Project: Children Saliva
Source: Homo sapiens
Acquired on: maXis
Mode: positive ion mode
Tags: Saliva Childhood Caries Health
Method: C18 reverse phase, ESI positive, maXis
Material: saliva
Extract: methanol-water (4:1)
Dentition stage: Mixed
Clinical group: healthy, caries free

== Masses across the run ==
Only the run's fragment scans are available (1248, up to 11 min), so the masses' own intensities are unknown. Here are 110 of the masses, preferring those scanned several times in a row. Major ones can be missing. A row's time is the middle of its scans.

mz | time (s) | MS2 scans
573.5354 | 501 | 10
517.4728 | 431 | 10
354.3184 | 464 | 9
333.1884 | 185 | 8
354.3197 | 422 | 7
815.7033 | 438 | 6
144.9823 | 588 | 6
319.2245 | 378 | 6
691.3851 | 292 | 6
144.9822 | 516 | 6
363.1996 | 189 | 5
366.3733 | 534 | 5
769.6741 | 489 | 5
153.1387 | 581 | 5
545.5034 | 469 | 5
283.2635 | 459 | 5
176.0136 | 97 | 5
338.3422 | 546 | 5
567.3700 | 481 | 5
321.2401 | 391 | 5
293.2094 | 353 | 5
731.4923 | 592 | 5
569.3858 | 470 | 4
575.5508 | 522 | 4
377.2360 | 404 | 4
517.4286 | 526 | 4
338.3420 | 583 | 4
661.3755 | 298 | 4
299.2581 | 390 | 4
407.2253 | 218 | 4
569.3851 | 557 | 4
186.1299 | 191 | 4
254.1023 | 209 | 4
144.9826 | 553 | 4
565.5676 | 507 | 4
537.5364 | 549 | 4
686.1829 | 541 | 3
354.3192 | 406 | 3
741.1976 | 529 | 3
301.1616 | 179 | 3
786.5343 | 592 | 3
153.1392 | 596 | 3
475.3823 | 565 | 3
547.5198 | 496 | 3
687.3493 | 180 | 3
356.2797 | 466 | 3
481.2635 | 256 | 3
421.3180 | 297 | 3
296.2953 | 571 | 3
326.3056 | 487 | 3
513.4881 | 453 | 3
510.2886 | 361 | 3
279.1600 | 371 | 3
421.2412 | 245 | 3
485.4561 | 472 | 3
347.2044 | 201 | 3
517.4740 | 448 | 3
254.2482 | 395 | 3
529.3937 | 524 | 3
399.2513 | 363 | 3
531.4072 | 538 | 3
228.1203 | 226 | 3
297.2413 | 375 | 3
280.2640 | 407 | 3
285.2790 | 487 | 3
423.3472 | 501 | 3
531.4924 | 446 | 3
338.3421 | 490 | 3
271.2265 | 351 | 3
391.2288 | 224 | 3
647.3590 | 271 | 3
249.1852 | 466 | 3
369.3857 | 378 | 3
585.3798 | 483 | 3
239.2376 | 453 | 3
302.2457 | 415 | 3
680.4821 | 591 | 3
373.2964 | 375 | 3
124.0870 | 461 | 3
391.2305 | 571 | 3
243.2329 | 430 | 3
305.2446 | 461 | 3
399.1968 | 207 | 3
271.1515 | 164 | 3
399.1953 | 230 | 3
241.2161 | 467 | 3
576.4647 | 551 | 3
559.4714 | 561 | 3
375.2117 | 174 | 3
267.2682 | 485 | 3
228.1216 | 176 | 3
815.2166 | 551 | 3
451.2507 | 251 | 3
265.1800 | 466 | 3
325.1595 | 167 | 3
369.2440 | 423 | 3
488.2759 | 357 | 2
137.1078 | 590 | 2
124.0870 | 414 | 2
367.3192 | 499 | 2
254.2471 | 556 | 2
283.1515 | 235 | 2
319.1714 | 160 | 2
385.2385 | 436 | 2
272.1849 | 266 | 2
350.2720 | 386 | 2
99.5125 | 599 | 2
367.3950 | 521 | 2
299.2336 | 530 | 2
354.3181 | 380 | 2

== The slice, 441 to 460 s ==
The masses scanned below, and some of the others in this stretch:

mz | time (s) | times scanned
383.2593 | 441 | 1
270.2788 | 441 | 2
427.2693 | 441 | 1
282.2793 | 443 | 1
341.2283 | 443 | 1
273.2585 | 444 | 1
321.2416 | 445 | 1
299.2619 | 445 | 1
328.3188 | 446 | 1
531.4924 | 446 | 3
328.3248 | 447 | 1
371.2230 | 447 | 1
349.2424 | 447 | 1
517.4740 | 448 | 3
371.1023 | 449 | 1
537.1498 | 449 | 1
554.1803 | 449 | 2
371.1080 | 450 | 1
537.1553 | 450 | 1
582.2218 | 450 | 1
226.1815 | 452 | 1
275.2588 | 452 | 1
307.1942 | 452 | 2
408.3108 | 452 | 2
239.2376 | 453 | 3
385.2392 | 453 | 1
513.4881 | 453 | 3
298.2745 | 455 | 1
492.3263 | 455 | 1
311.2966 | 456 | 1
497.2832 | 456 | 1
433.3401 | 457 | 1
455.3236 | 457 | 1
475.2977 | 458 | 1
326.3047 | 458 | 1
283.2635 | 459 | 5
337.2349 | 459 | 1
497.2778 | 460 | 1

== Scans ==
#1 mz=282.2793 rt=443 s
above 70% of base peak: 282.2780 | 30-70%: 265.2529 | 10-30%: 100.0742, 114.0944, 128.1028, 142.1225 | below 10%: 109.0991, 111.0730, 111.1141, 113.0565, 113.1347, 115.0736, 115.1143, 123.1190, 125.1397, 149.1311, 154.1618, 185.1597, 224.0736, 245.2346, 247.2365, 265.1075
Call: A weak lead: FA 18:1 amide, C18H35NO, [M+H]+.

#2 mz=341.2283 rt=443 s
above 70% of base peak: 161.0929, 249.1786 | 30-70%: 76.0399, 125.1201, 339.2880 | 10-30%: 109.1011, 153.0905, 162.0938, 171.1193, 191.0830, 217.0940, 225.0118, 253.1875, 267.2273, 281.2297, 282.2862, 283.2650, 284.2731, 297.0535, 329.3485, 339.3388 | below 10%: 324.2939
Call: Losses from the precursor: C2H2O3 to 267.2273. Small ions: 109.1011 C8H13+, 76.0399 C2H6NO2+.

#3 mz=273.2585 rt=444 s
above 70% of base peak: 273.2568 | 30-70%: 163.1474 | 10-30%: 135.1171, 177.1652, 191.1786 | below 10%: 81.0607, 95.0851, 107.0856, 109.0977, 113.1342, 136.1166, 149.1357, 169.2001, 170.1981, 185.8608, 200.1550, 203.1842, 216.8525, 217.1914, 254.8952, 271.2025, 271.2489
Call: Ion formula C20H33+; adduct and structure open.

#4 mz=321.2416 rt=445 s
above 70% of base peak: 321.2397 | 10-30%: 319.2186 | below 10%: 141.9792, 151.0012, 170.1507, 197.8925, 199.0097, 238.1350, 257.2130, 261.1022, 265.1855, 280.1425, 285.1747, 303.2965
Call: Best ion formula, uncertain: C18H34NaO3+. Another ion of the same compound would help confirm this.

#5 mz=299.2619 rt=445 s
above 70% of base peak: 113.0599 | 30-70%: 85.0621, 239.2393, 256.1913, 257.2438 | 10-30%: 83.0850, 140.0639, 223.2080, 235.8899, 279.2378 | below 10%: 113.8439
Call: Losses from the precursor: C2H4O2 to 239.2393. Small ions: 83.0850 C6H11+.

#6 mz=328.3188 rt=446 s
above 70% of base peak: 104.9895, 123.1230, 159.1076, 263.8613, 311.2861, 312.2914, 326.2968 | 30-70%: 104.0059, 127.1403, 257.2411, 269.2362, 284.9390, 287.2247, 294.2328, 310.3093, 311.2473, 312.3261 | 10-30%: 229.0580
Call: Best ion formula, uncertain: C20H42NO2+. A better scan would help confirm this.

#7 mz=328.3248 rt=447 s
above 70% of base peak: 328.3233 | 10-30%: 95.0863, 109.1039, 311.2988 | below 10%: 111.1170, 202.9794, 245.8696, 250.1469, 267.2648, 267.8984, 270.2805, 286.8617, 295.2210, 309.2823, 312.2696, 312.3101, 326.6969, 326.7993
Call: Losses from the precursor: NH3 to 311.2988. Small ions: 111.1170 C8H15+, 95.0863 C7H11+.

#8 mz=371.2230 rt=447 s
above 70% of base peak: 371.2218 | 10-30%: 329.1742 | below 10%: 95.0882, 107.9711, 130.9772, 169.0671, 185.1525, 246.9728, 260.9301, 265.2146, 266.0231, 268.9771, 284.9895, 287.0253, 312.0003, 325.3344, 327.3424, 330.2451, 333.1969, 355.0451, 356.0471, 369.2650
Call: Best ion formula, uncertain: C23H31O4+. A better scan would help confirm this.

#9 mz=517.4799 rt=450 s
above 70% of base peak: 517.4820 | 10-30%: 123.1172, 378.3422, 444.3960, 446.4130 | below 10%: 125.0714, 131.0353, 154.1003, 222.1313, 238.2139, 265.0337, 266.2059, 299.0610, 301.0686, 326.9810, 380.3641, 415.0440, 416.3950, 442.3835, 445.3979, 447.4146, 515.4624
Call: Small ions: 125.0714 C6H9N2O+, 123.1172 C9H15+.

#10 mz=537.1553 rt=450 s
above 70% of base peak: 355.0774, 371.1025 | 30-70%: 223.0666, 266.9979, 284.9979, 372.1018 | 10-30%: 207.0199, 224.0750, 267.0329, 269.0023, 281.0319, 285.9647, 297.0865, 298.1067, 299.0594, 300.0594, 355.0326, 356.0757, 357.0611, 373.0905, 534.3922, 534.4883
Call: Reads as siloxane background ion. A better scan would help confirm this.

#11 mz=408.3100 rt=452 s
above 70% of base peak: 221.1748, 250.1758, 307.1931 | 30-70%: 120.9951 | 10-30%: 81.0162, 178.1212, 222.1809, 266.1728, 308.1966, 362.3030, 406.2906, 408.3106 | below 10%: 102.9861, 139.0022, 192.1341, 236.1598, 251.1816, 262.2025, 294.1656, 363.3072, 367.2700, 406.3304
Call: Best ion formula, uncertain: C24H42NO4+. A better scan would help confirm this.

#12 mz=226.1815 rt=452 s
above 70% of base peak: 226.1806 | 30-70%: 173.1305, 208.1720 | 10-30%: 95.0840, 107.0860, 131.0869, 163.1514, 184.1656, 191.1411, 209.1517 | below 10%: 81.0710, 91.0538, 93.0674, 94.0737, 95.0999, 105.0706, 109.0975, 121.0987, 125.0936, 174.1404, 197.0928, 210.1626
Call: Ion formula C13H24NO2+; adduct and structure open. A better scan would help confirm this.

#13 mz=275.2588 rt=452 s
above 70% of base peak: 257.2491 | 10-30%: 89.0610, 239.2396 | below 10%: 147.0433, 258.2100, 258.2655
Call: Best ion formula, uncertain: C16H35O3+. May be an in-source fragment.
Peak formulas, by exact mass: 257.2491 C16H33O2+ (loss of H2O)

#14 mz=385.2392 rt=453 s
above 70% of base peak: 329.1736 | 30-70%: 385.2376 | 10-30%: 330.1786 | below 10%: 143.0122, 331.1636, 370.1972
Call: Best ion formula, uncertain: C24H33O4+. A better scan would help confirm this.
Peak formulas, by exact mass: 329.1736 C20H25O4+ (loss of C4H8); 385.2376 C24H33O4+ precursor

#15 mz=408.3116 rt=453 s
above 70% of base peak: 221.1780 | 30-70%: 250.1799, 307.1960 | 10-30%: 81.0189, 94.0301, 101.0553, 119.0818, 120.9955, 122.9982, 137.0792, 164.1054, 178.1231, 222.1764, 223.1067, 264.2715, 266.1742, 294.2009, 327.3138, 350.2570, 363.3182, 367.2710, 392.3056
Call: Best ion formula, uncertain: C24H42NO4+.

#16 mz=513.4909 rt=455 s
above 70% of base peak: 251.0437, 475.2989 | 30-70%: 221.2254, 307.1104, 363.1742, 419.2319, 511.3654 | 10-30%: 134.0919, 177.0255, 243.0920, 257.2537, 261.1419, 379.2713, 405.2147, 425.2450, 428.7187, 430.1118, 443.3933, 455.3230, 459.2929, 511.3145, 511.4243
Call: Best ion formula, uncertain: C32H65O4+. A better scan would help confirm this. Some main peaks are unassigned, so the spectrum may be mixed.

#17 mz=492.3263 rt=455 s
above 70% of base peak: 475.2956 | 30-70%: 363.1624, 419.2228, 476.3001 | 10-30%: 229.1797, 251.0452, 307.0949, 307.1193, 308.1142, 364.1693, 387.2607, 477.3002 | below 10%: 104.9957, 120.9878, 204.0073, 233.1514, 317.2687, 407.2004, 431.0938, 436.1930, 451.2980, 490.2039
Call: Best ion formula, uncertain: C30H42N3O3+. A better scan would help confirm this.
Peak formulas, by exact mass: 229.1797 C13H25O3+; 307.1193 C19H17NO3+•; 308.1142 C18H16N2O3+•; 451.2980 C28H39N2O3+ (loss of C2H3N); 475.2956 C30H39N2O3+ (loss of NH3); 476.3001 C30H40N2O3+•

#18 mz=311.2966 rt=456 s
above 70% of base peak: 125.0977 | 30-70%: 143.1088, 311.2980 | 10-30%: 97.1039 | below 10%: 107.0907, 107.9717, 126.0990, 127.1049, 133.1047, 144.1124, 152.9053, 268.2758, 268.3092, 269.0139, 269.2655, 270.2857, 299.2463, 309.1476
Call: Best ion formula, uncertain: C20H39O2+. A better scan would help confirm this. Some main peaks are unassigned, so the spectrum may be mixed.

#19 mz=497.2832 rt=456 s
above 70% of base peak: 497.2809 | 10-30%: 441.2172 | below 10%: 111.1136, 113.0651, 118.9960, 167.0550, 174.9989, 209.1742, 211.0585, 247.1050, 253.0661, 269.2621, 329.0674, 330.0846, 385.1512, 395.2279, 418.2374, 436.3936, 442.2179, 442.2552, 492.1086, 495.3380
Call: Best ion formula, uncertain: C28H43NaO4P+. Another ion of the same compound would help confirm this.

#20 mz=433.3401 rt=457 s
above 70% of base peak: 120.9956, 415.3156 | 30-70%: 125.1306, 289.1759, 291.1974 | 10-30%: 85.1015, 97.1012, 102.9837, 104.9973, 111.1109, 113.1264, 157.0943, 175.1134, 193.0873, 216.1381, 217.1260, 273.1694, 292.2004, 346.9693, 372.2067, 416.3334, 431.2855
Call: Small ions: 97.1012 C7H13+, 85.1015 C6H13+.

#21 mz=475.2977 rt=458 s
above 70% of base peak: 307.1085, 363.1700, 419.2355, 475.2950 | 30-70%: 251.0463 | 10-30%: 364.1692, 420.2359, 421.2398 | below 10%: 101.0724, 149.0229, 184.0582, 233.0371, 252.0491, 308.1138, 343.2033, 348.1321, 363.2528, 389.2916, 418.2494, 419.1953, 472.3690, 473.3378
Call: Tentatively bis(2,4-ditert-butylphenyl) hydrogen phosphate, CC(C)(C)c1ccc(OP(=O)(O)Oc2ccc(C(C)(C)C)cc2C(C)(C)C)c(C(C)(C)C)c1 (C28H43O4P, [M+H]+).
Chance of each structure for C28H43O4P [M+H]+: bis(2,4-ditert-butylphenyl) hydrogen phosphate, CC(C)(C)c1ccc(OP(=O)(O)Oc2ccc(C(C)(C)C)cc2C(C)(C)C)c(C(C)(C)C)c1 (0.54); bis(3,5-ditert-butylphenyl) hydrogen phosphate, CC(C)(C)c1cc(OP(=O)(O)Oc2cc(C(C)(C)C)cc(C(C)(C)C)c2)cc(C(C)(C)C)c1 (0.04); not listed (0.42)
Peak formulas, by exact mass: 251.0463 C12H12O4P+; 307.1085 C16H20O4P+ (loss of C12H24); 363.1700 C20H28O4P+ (loss of C8H16); 419.2355 C24H36O4P+ (loss of C4H8); 475.2950 C28H44O4P+ precursor

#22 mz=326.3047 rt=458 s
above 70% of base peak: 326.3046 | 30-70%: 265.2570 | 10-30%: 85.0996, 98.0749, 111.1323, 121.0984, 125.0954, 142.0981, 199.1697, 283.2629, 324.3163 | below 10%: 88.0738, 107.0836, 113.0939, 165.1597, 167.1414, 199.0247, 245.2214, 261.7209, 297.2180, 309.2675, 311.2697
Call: Best ion formula, uncertain: C20H40NO2+.

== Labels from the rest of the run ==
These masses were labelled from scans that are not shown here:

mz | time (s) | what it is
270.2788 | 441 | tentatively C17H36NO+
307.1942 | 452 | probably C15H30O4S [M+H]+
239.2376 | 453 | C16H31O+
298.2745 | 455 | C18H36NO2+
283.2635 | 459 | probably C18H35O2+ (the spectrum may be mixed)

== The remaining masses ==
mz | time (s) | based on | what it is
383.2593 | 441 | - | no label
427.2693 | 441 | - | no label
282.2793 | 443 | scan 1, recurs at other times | tentatively FA 18:1 amide, C18H35NO [M+H]+, usually a lab contaminant (perhaps background, or a peak's tail)
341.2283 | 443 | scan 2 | no label
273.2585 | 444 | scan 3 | probably C20H33+
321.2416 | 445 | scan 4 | tentatively C18H34NaO3+
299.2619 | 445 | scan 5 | no label
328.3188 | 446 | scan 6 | tentatively C20H42NO2+
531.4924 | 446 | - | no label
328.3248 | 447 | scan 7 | no label
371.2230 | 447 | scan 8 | tentatively C23H31O4+
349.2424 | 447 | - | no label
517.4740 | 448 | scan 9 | no label
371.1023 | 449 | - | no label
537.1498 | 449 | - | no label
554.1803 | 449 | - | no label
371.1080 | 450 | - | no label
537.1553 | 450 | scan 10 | probably a siloxane background ion
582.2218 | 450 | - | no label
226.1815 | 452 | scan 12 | probably C13H24NO2+
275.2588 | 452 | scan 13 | tentatively C16H35O3+
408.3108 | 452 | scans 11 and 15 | tentatively C24H42NO4+
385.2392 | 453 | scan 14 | tentatively C24H33O4+
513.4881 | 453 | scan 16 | tentatively C32H65O4+ (the spectrum may be mixed)
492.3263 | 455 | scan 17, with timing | tentatively C30H42N3O3+, though it may just be [M+NH4]+ of the molecule that gives 475.2977 (C28H43O4P), usually a lab contaminant
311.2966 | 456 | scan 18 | tentatively C20H39O2+ (the spectrum may be mixed)
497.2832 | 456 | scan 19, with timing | probably [M+Na]+ of the molecule that gives 475.2977 (C28H43O4P), usually a lab contaminant
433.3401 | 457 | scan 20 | no label
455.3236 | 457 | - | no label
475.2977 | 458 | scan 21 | tentatively bis(2,4-ditert-butylphenyl) hydrogen phosphate, C28H43O4P [M+H]+, usually a lab contaminant
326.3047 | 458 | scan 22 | tentatively C20H40NO2+
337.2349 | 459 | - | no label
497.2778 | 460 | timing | probably [M+Na]+ of the molecule that gives 475.2977 (C28H43O4P), usually a lab contaminant

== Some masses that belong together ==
- At 458 s, 3 masses probably come from one molecule, tentatively bis(2,4-ditert-butylphenyl) hydrogen phosphate (C28H43O4P), usually a lab contaminant: 475.2977 [M+H]+, 497.2778 [M+Na]+ and 497.2832 [M+Na]+.